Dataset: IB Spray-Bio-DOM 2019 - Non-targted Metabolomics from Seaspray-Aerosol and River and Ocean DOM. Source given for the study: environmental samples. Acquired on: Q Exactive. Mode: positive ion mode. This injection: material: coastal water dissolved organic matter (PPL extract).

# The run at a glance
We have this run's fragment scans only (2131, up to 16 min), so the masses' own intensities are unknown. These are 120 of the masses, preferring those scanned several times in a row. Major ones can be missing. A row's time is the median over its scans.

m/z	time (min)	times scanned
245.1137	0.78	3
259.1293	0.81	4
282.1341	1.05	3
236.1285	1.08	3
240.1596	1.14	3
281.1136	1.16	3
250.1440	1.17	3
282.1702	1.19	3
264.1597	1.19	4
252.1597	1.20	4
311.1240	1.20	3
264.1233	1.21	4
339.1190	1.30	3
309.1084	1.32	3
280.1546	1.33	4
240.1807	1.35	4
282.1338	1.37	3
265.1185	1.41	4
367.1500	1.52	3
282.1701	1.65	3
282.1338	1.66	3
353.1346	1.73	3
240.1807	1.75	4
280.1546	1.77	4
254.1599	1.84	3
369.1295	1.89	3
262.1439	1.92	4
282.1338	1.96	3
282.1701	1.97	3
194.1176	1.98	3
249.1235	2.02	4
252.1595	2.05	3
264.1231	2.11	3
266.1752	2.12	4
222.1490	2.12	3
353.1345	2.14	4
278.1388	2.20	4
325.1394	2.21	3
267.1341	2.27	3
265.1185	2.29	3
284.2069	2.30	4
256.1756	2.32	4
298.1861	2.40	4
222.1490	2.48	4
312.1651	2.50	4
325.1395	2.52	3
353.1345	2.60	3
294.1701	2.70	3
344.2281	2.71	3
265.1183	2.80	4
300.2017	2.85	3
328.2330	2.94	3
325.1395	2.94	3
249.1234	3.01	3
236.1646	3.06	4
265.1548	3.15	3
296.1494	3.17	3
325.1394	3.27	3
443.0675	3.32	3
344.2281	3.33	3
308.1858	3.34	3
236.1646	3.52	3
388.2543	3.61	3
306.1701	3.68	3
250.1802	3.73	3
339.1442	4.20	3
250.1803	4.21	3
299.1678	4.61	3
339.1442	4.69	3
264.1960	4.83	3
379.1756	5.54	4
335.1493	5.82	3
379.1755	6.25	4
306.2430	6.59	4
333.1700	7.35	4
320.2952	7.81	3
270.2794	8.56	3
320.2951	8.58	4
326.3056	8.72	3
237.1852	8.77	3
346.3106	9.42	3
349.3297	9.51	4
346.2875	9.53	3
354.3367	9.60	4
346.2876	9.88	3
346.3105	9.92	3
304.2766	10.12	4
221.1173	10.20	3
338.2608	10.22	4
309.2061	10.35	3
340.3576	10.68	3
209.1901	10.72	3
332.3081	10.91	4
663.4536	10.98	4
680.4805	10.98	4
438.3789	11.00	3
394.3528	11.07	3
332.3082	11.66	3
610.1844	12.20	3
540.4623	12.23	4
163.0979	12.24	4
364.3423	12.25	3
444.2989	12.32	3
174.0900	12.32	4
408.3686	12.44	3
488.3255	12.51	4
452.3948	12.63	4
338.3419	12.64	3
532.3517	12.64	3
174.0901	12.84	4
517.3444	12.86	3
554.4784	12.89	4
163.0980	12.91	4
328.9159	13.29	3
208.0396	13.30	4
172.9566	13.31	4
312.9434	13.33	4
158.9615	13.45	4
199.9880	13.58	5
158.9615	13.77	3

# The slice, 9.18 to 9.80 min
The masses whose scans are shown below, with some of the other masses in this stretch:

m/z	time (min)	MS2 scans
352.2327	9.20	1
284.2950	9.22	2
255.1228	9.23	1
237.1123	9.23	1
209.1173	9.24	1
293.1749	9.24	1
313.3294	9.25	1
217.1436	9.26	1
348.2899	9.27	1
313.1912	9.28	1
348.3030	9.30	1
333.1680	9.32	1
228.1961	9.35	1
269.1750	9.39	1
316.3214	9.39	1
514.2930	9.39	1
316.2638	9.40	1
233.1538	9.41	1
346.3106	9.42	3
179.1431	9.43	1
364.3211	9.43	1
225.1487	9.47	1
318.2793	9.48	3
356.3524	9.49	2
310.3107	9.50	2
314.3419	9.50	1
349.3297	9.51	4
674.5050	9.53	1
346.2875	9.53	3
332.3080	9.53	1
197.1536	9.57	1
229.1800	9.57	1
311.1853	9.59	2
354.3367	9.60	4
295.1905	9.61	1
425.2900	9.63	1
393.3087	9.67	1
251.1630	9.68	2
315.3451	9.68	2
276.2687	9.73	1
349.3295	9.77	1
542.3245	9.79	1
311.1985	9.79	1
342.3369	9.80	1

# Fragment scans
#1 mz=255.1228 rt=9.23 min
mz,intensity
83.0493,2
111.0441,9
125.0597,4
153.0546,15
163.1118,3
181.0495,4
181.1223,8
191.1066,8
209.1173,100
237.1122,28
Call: Ion C13H19O5+, likely [M+H]+ of C13H18O5; structure open.
Annotated peaks: m/z 237.1122 C13H17O4+; m/z 209.1173 C12H17O3+; m/z 191.1066 C12H15O2+; m/z 181.1223 C11H17O2+; m/z 153.0546 C8H9O3+; m/z 111.0441 C6H7O2+
Candidates for C13H18O5 [M+H]+, with the chance of each: CC(=O)C(CC(=O)O)C1=C(O)CC(C)(C)CC1=O: 26%; CC1(C)CC(=O)C(=C(O)CCCC(=O)O)C(=O)C1: 22%; CC1(C)CC2(C)CC(=O)C1C(C(=O)O)C2C(=O)O: 9%; none of these: 43%

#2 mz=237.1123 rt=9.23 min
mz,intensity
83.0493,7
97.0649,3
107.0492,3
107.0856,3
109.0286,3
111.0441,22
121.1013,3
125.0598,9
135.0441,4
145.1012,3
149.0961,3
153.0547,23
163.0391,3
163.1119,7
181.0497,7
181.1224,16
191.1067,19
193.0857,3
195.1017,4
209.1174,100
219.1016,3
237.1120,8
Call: Appears at about the same time as scan 1, and together they fit one molecule, C13H18O5, as [M+H]+ there and [M+H-H2O]+ here. That would make the ion C13H17O4+.
Annotated peaks: m/z 237.1120 precursor; m/z 209.1174 C12H17O3+; m/z 195.1017 C11H15O3+; m/z 191.1067 C12H15O2+; m/z 181.1224 C11H17O2+; m/z 181.0497 C9H9O4+; m/z 163.1119 C11H15O+; m/z 153.0547 C8H9O3+; m/z 125.0598 C7H9O2+; m/z 111.0441 C6H7O2+; m/z 83.0493 C5H7O+

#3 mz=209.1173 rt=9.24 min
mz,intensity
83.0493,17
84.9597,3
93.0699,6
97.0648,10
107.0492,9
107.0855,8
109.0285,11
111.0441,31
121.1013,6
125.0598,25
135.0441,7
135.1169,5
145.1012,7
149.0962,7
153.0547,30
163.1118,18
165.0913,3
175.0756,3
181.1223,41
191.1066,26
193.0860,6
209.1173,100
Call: The ion is C12H17O3+.
Annotated peaks: m/z 209.1173 precursor; m/z 193.0860 C11H13O3+; m/z 191.1066 C12H15O2+; m/z 181.1223 C11H17O2+; m/z 175.0756 C11H11O2+; m/z 165.0913 C10H13O2+; m/z 163.1118 C11H15O+; m/z 153.0547 C8H9O3+; m/z 149.0962 C10H13O+; m/z 145.1012 C11H13+; m/z 135.1169 C10H15+; m/z 135.0441 C8H7O2+; m/z 125.0598 C7H9O2+; m/z 121.1013 C9H13+; m/z 111.0441 C6H7O2+; m/z 109.0285 C6H5O2+; m/z 107.0855 C8H11+; m/z 107.0492 C7H7O+; m/z 97.0648 C6H9O+; m/z 93.0699 C7H9+; m/z 83.0493 C5H7O+

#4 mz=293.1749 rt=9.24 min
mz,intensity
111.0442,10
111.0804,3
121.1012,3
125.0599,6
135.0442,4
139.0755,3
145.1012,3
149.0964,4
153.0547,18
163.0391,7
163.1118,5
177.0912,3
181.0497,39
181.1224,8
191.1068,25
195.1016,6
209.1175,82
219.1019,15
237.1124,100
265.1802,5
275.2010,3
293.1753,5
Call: Ion C17H25O4+, likely [M+H]+ of C17H24O4; structure open.
Annotated peaks: m/z 293.1753 precursor; m/z 265.1802 C16H25O3+; m/z 237.1124 C13H17O4+; m/z 219.1019 C13H15O3+; m/z 209.1175 C12H17O3+; m/z 195.1016 C11H15O3+; m/z 191.1068 C12H15O2+; m/z 181.1224 C11H17O2+; m/z 181.0497 C9H9O4+; m/z 163.1118 C11H15O+; m/z 163.0391 C9H7O3+; m/z 153.0547 C8H9O3+; m/z 149.0964 C10H13O+; m/z 125.0599 C7H9O2+; m/z 111.0442 C6H7O2+

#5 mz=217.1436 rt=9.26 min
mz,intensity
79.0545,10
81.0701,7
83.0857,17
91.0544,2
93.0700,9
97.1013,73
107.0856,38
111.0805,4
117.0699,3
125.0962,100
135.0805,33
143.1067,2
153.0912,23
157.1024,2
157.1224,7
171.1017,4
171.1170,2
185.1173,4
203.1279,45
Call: Ion C11H21O4+, likely [M+H]+ of C11H20O4; structure open. Class: Fatty Acyls.
Annotated peaks: m/z 203.1279 C10H19O4+; m/z 171.1017 C9H15O3+; m/z 157.1224 C9H17O2+; m/z 153.0912 C9H13O2+; m/z 135.0805 C9H11O+; m/z 125.0962 C8H13O+; m/z 107.0856 C8H11+; m/z 97.1013 C7H13+; m/z 93.0700 C7H9+; m/z 83.0857 C6H11+; m/z 81.0701 C6H9+; m/z 79.0545 C6H7+
Candidates for C11H20O4 [M+H]+, with the chance of each: Dimethyl azelate, COC(=O)CCCCCCCC(=O)OC: 58%; 10-Methoxy-10-oxodecanoic acid, COC(=O)CCCCCCCCC(=O)O: 4%; none of these: 38%

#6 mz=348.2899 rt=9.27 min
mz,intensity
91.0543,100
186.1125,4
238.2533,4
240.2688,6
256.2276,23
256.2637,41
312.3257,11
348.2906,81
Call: The ion is C22H38NO2+.
Annotated peaks: m/z 348.2906 precursor; m/z 256.2637 C16H34NO+; m/z 256.2276 C15H30NO2+; m/z 240.2688 C16H34N+; m/z 91.0543 C7H7+

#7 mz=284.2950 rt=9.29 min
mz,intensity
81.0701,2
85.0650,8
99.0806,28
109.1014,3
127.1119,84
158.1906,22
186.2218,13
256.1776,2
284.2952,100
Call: The ion is C18H38NO+.
Annotated peaks: m/z 284.2952 precursor; m/z 186.2218 C12H28N+; m/z 158.1906 C10H24N+; m/z 127.1119 C8H15O+; m/z 99.0806 C6H11O+; m/z 85.0650 C5H9O+

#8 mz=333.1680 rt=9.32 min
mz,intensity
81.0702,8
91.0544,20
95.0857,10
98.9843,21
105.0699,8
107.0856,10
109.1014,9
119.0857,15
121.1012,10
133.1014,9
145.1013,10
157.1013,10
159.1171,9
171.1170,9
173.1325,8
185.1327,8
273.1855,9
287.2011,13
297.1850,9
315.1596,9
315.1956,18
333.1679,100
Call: Low-mass fragments fit 173.1325 C13H17+, 171.1170 C13H15+, 159.1171 C12H15+, 157.1013 C12H13+, 145.1013 C11H13+, 133.1014 C10H13+, 121.1012 C9H13+, 119.0857 C9H11+, 109.1014 C8H13+, 107.0856 C8H11+, 105.0699 C8H9+, 95.0857 C7H11+, 91.0544 C7H7+, 81.0702 C6H9+.

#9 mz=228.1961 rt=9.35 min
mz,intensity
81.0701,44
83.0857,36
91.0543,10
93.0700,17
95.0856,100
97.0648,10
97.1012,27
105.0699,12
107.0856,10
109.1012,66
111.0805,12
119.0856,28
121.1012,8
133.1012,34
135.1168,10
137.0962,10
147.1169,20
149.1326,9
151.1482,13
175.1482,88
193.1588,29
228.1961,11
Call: The ion is C13H26NO2+. Class: Fatty Acyls.
Annotated peaks: m/z 228.1961 precursor; m/z 193.1588 C13H21O+; m/z 175.1482 C13H19+; m/z 151.1482 C11H19+; m/z 149.1326 C11H17+; m/z 147.1169 C11H15+; m/z 135.1168 C10H15+; m/z 133.1012 C10H13+; m/z 121.1012 C9H13+; m/z 119.0856 C9H11+; m/z 111.0805 C7H11O+; m/z 109.1012 C8H13+; m/z 107.0856 C8H11+; m/z 105.0699 C8H9+; m/z 97.1012 C7H13+; m/z 97.0648 C6H9O+; m/z 95.0856 C7H11+; m/z 93.0700 C7H9+; m/z 91.0543 C7H7+; m/z 83.0857 C6H11+; m/z 81.0701 C6H9+

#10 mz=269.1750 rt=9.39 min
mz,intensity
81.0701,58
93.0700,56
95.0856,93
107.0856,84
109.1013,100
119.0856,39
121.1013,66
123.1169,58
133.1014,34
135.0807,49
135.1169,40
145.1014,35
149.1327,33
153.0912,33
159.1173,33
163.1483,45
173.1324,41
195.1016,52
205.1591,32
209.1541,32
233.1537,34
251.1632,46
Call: Ion C15H25O4+, likely [M+H]+ of C15H24O4; structure open.
Annotated peaks: m/z 233.1537 C15H21O2+; m/z 209.1541 C13H21O2+; m/z 205.1591 C14H21O+; m/z 195.1016 C11H15O3+; m/z 173.1324 C13H17+; m/z 163.1483 C12H19+; m/z 159.1173 C12H15+; m/z 153.0912 C9H13O2+; m/z 149.1327 C11H17+; m/z 145.1014 C11H13+; m/z 135.1169 C10H15+; m/z 135.0807 C9H11O+; m/z 133.1014 C10H13+; m/z 123.1169 C9H15+; m/z 121.1013 C9H13+; m/z 119.0856 C9H11+; m/z 109.1013 C8H13+; m/z 107.0856 C8H11+; m/z 95.0856 C7H11+; m/z 93.0700 C7H9+; m/z 81.0701 C6H9+

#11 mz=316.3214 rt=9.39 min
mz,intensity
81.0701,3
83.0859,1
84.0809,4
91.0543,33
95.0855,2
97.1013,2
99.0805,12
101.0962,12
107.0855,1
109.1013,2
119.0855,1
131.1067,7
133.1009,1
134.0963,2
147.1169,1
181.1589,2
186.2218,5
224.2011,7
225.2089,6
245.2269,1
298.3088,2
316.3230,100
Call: Best ion formula, uncertain: C19H42NO2+.

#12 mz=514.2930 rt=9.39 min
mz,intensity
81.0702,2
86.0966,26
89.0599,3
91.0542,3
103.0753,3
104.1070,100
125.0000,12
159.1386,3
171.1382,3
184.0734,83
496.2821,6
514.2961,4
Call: [M+H]+ of LPC 18:5, C26H44NO7P (rule-based lipid annotation).
Annotated peaks: m/z 514.2961 precursor; m/z 496.2821 C26H43NO6P+; m/z 184.0734 C5H15NO4P+; m/z 125.0000 C2H6O4P+; m/z 104.1070 C5H14NO+; m/z 86.0966 C5H12N+

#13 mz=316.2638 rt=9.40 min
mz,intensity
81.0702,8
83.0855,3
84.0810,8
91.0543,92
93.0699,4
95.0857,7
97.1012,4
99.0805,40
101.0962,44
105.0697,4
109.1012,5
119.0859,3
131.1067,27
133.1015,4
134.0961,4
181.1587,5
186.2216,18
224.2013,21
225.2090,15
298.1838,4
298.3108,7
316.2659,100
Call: The ion is C21H34NO+.
Annotated peaks: m/z 316.2659 precursor; m/z 224.2013 C14H26NO+; m/z 186.2216 C12H28N+; m/z 181.1587 C12H21O+; m/z 134.0961 C9H12N+; m/z 133.1015 C10H13+; m/z 109.1012 C8H13+; m/z 101.0962 C6H13O+; m/z 99.0805 C6H11O+; m/z 97.1012 C7H13+; m/z 95.0857 C7H11+; m/z 91.0543 C7H7+; m/z 84.0810 C5H10N+; m/z 81.0702 C6H9+

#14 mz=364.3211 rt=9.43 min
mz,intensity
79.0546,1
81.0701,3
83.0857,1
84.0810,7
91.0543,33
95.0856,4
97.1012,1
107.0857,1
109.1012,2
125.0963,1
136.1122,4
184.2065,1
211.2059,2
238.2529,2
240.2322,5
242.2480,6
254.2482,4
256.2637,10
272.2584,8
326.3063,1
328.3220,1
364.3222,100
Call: Ion C23H42NO2+, likely [M]+ of C23H42NO2; structure open. Class: Benzene and substituted derivatives.
Annotated peaks: m/z 364.3222 precursor; m/z 272.2584 C16H34NO2+; m/z 256.2637 C16H34NO+; m/z 254.2482 C16H32NO+; m/z 242.2480 C15H32NO+; m/z 240.2322 C15H30NO+; m/z 238.2529 C16H32N+; m/z 211.2059 C14H27O+; m/z 136.1122 C9H14N+; m/z 109.1012 C8H13+; m/z 95.0856 C7H11+; m/z 91.0543 C7H7+; m/z 84.0810 C5H10N+; m/z 83.0857 C6H11+; m/z 81.0701 C6H9+

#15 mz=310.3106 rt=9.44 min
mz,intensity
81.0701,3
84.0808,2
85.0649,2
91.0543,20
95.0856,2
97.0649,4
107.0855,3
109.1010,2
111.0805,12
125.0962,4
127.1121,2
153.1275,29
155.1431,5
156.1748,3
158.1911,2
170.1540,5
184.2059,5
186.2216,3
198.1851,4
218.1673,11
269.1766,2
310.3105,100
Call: Best ion formula, uncertain: C20H40NO+.
Annotated peaks: m/z 310.3105 precursor; m/z 198.1851 C12H24NO+; m/z 186.2216 C12H28N+; m/z 184.2059 C12H26N+; m/z 170.1540 C10H20NO+; m/z 158.1911 C10H24N+; m/z 156.1748 C10H22N+; m/z 155.1431 C10H19O+; m/z 153.1275 C10H17O+; m/z 127.1121 C8H15O+; m/z 125.0962 C8H13O+; m/z 111.0805 C7H11O+; m/z 109.1010 C8H13+; m/z 107.0855 C8H11+; m/z 97.0649 C6H9O+; m/z 95.0856 C7H11+; m/z 91.0543 C7H7+; m/z 85.0649 C5H9O+; m/z 84.0808 C5H10N+; m/z 81.0701 C6H9+

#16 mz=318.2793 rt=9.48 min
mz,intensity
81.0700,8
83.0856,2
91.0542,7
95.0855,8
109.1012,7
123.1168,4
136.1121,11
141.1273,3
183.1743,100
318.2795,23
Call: The ion is C21H36NO+.
Annotated peaks: m/z 318.2795 precursor; m/z 183.1743 C12H23O+; m/z 136.1121 C9H14N+; m/z 109.1012 C8H13+; m/z 95.0855 C7H11+; m/z 91.0542 C7H7+; m/z 81.0700 C6H9+

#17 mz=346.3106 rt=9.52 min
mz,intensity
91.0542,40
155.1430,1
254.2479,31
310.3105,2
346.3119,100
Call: Ion C23H40NO+, likely [M]+ of C23H40NO; structure open. Class: Benzene and substituted derivatives.
Annotated peaks: m/z 346.3119 precursor; m/z 254.2479 C16H32NO+; m/z 91.0542 C7H7+
Candidates for C23H40NO [M]+, with the chance of each: CC(=O)CCCCCCCCCCCC[N+](C)(C)Cc1ccccc1: 6%; CCCCCCCCCCCC(=O)CC[N+](C)(C)Cc1ccccc1 (in silico): 4%; CCCCCCCCC(=O)CCCCC[N+](C)(C)Cc1ccccc1 (in silico): 3%; none of these: 87%

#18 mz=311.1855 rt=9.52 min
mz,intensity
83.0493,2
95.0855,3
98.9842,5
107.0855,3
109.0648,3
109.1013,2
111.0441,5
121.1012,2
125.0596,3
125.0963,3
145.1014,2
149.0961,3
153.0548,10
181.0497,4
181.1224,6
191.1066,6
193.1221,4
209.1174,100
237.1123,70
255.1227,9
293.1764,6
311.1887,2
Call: Best ion formula, uncertain: C17H27O5+.
Annotated peaks: m/z 311.1887 precursor; m/z 255.1227 C13H19O5+; m/z 237.1123 C13H17O4+; m/z 209.1174 C12H17O3+; m/z 191.1066 C12H15O2+; m/z 181.1224 C11H17O2+; m/z 181.0497 C9H9O4+; m/z 153.0548 C8H9O3+; m/z 111.0441 C6H7O2+

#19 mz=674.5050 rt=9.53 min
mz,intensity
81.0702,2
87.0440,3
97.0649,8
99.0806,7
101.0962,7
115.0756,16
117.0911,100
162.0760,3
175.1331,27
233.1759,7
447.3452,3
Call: Likely PPG (11), CC(O)COC(C)COC(C)COC(C)COC(C)COC(C)COC(C)COC(C)COC(C)COC(C)COC(C)CO (C33H68O12, [M+NH4]+). Class: Organooxygen compounds.
Annotated peaks: m/z 175.1331 C9H19O3+; m/z 117.0911 C6H13O2+; m/z 115.0756 C6H11O2+; m/z 101.0962 C6H13O+; m/z 99.0806 C6H11O+; m/z 97.0649 C6H9O+
Candidates for C33H68O12 [M+NH4]+, with the chance of each: PPG (11), CC(O)COC(C)COC(C)COC(C)COC(C)COC(C)COC(C)COC(C)COC(C)COC(C)COC(C)CO: 71%; none of these: 29%

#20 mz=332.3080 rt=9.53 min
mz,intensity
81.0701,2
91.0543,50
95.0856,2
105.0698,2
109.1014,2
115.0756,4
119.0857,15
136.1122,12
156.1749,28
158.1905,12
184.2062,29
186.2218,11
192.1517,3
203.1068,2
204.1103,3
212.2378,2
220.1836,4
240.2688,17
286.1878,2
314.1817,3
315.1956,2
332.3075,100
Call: Low-mass fragments fit 158.1905 C10H24N+, 156.1749 C10H22N+, 136.1122 C9H14N+, 119.0857 C9H11+, 115.0756 C6H11O2+, 91.0543 C7H7+.

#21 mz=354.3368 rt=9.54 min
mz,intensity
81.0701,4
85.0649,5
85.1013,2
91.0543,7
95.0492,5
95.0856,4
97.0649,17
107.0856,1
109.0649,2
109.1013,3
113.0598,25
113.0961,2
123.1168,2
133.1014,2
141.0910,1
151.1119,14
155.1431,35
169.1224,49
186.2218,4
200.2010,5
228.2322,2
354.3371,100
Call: Best ion formula, uncertain: C22H44NO2+.
Annotated peaks: m/z 354.3371 precursor; m/z 200.2010 C12H26NO+; m/z 186.2218 C12H28N+; m/z 169.1224 C10H17O2+; m/z 155.1431 C10H19O+; m/z 151.1119 C10H15O+; m/z 133.1014 C10H13+; m/z 113.0598 C6H9O2+; m/z 109.1013 C8H13+; m/z 97.0649 C6H9O+; m/z 95.0856 C7H11+; m/z 95.0492 C6H7O+; m/z 91.0543 C7H7+; m/z 85.0649 C5H9O+; m/z 81.0701 C6H9+

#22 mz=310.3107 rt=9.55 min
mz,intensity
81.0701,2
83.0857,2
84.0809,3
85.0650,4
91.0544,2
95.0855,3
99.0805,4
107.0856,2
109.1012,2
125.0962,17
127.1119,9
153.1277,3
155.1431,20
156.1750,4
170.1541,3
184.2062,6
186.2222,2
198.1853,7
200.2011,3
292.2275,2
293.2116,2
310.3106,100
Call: Ion C20H40NO+, likely [M]+ of C20H40NO; structure open.
Annotated peaks: m/z 310.3106 precursor; m/z 200.2011 C12H26NO+; m/z 198.1853 C12H24NO+; m/z 186.2222 C12H28N+; m/z 184.2062 C12H26N+; m/z 170.1541 C10H20NO+; m/z 156.1750 C10H22N+; m/z 155.1431 C10H19O+; m/z 153.1277 C10H17O+; m/z 127.1119 C8H15O+; m/z 125.0962 C8H13O+; m/z 109.1012 C8H13+; m/z 107.0856 C8H11+; m/z 99.0805 C6H11O+; m/z 95.0855 C7H11+; m/z 91.0544 C7H7+; m/z 85.0650 C5H9O+; m/z 84.0809 C5H10N+; m/z 83.0857 C6H11+; m/z 81.0701 C6H9+

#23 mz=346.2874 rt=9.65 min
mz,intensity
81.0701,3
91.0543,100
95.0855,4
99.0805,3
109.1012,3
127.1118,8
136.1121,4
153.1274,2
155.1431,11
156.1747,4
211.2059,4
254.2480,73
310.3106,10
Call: Precursor loses HCl to 310.3106. Low-mass fragments fit 155.1431 C10H19O+, 127.1118 C8H15O+, 91.0543 C7H7+. Candidate ion formulas, none certain: C20H41ClNO+ 0.12.

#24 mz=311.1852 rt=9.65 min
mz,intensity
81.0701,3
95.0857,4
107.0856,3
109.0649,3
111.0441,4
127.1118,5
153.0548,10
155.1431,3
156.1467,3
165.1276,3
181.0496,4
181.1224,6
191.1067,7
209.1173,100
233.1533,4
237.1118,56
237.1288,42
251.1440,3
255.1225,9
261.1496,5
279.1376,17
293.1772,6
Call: Ion C17H27O5+, likely [M+H]+ of C17H26O5; structure open.
Annotated peaks: m/z 261.1496 C16H21O3+; m/z 255.1225 C13H19O5+; m/z 237.1118 C13H17O4+; m/z 209.1173 C12H17O3+; m/z 191.1067 C12H15O2+; m/z 181.1224 C11H17O2+; m/z 181.0496 C9H9O4+; m/z 153.0548 C8H9O3+; m/z 127.1118 C8H15O+; m/z 111.0441 C6H7O2+

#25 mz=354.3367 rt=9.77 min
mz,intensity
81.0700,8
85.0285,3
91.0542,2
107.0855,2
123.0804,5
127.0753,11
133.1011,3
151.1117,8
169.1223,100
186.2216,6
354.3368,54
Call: The ion is C22H44NO2+.
Annotated peaks: m/z 354.3368 precursor; m/z 186.2216 C12H28N+; m/z 169.1223 C10H17O2+; m/z 151.1117 C10H15O+; m/z 127.0753 C7H11O2+; m/z 123.0804 C8H11O+; m/z 81.0700 C6H9+

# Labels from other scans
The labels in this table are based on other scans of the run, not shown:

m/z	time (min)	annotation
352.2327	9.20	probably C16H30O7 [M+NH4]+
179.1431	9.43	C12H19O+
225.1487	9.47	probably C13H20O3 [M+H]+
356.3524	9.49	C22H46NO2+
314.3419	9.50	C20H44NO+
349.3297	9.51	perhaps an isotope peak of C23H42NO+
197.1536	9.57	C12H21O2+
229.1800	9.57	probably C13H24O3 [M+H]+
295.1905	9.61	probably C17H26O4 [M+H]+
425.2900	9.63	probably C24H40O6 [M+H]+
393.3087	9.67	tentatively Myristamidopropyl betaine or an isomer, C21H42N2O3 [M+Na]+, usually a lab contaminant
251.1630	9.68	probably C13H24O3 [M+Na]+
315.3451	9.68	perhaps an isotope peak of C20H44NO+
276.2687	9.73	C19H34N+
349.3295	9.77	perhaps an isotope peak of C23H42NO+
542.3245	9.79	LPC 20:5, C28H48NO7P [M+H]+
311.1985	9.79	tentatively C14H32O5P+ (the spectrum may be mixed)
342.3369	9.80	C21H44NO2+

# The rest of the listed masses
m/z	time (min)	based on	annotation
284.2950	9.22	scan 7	C18H38NO+
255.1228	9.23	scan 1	probably C13H18O5 [M+H]+
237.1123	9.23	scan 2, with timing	probably [M+H-H2O]+ of the molecule that gives 255.1228 (C13H18O5)
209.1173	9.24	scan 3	C12H17O3+
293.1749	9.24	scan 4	probably C17H24O4 [M+H]+
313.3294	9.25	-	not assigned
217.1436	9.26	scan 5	probably C11H20O4 [M+H]+
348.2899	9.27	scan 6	C22H38NO2+
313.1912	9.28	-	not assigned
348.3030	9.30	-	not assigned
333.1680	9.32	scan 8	not assigned
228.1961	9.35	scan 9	C13H26NO2+
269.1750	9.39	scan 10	probably C15H24O4 [M+H]+
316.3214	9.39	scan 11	tentatively C19H42NO2+
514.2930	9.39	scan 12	LPC 18:5, C26H44NO7P [M+H]+
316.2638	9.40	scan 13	C21H34NO+
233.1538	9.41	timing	probably [M+H-2H2O]+ of the molecule that gives 269.1750 (C15H24O4)
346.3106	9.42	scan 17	probably C23H40NO [M]+
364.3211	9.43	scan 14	probably C23H42NO2 [M]+
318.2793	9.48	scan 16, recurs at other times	C21H36NO+ (perhaps background, or a peak's tail)
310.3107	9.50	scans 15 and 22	probably C20H40NO [M]+
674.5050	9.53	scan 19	likely PPG (11), C33H68O12 [M+NH4]+, usually a lab contaminant
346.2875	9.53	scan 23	not assigned
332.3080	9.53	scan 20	not assigned
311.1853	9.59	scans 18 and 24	probably C17H26O5 [M+H]+
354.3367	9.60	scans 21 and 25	tentatively C22H44NO2+

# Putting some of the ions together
- At 9.23 min, 2 masses probably come from one molecule, C13H18O5: 255.1228 [M+H]+ and 237.1123 [M+H-H2O]+.
- At 9.39 min, 2 masses probably come from one molecule, C15H24O4: 269.1750 [M+H]+ and 233.1538 [M+H-2H2O]+.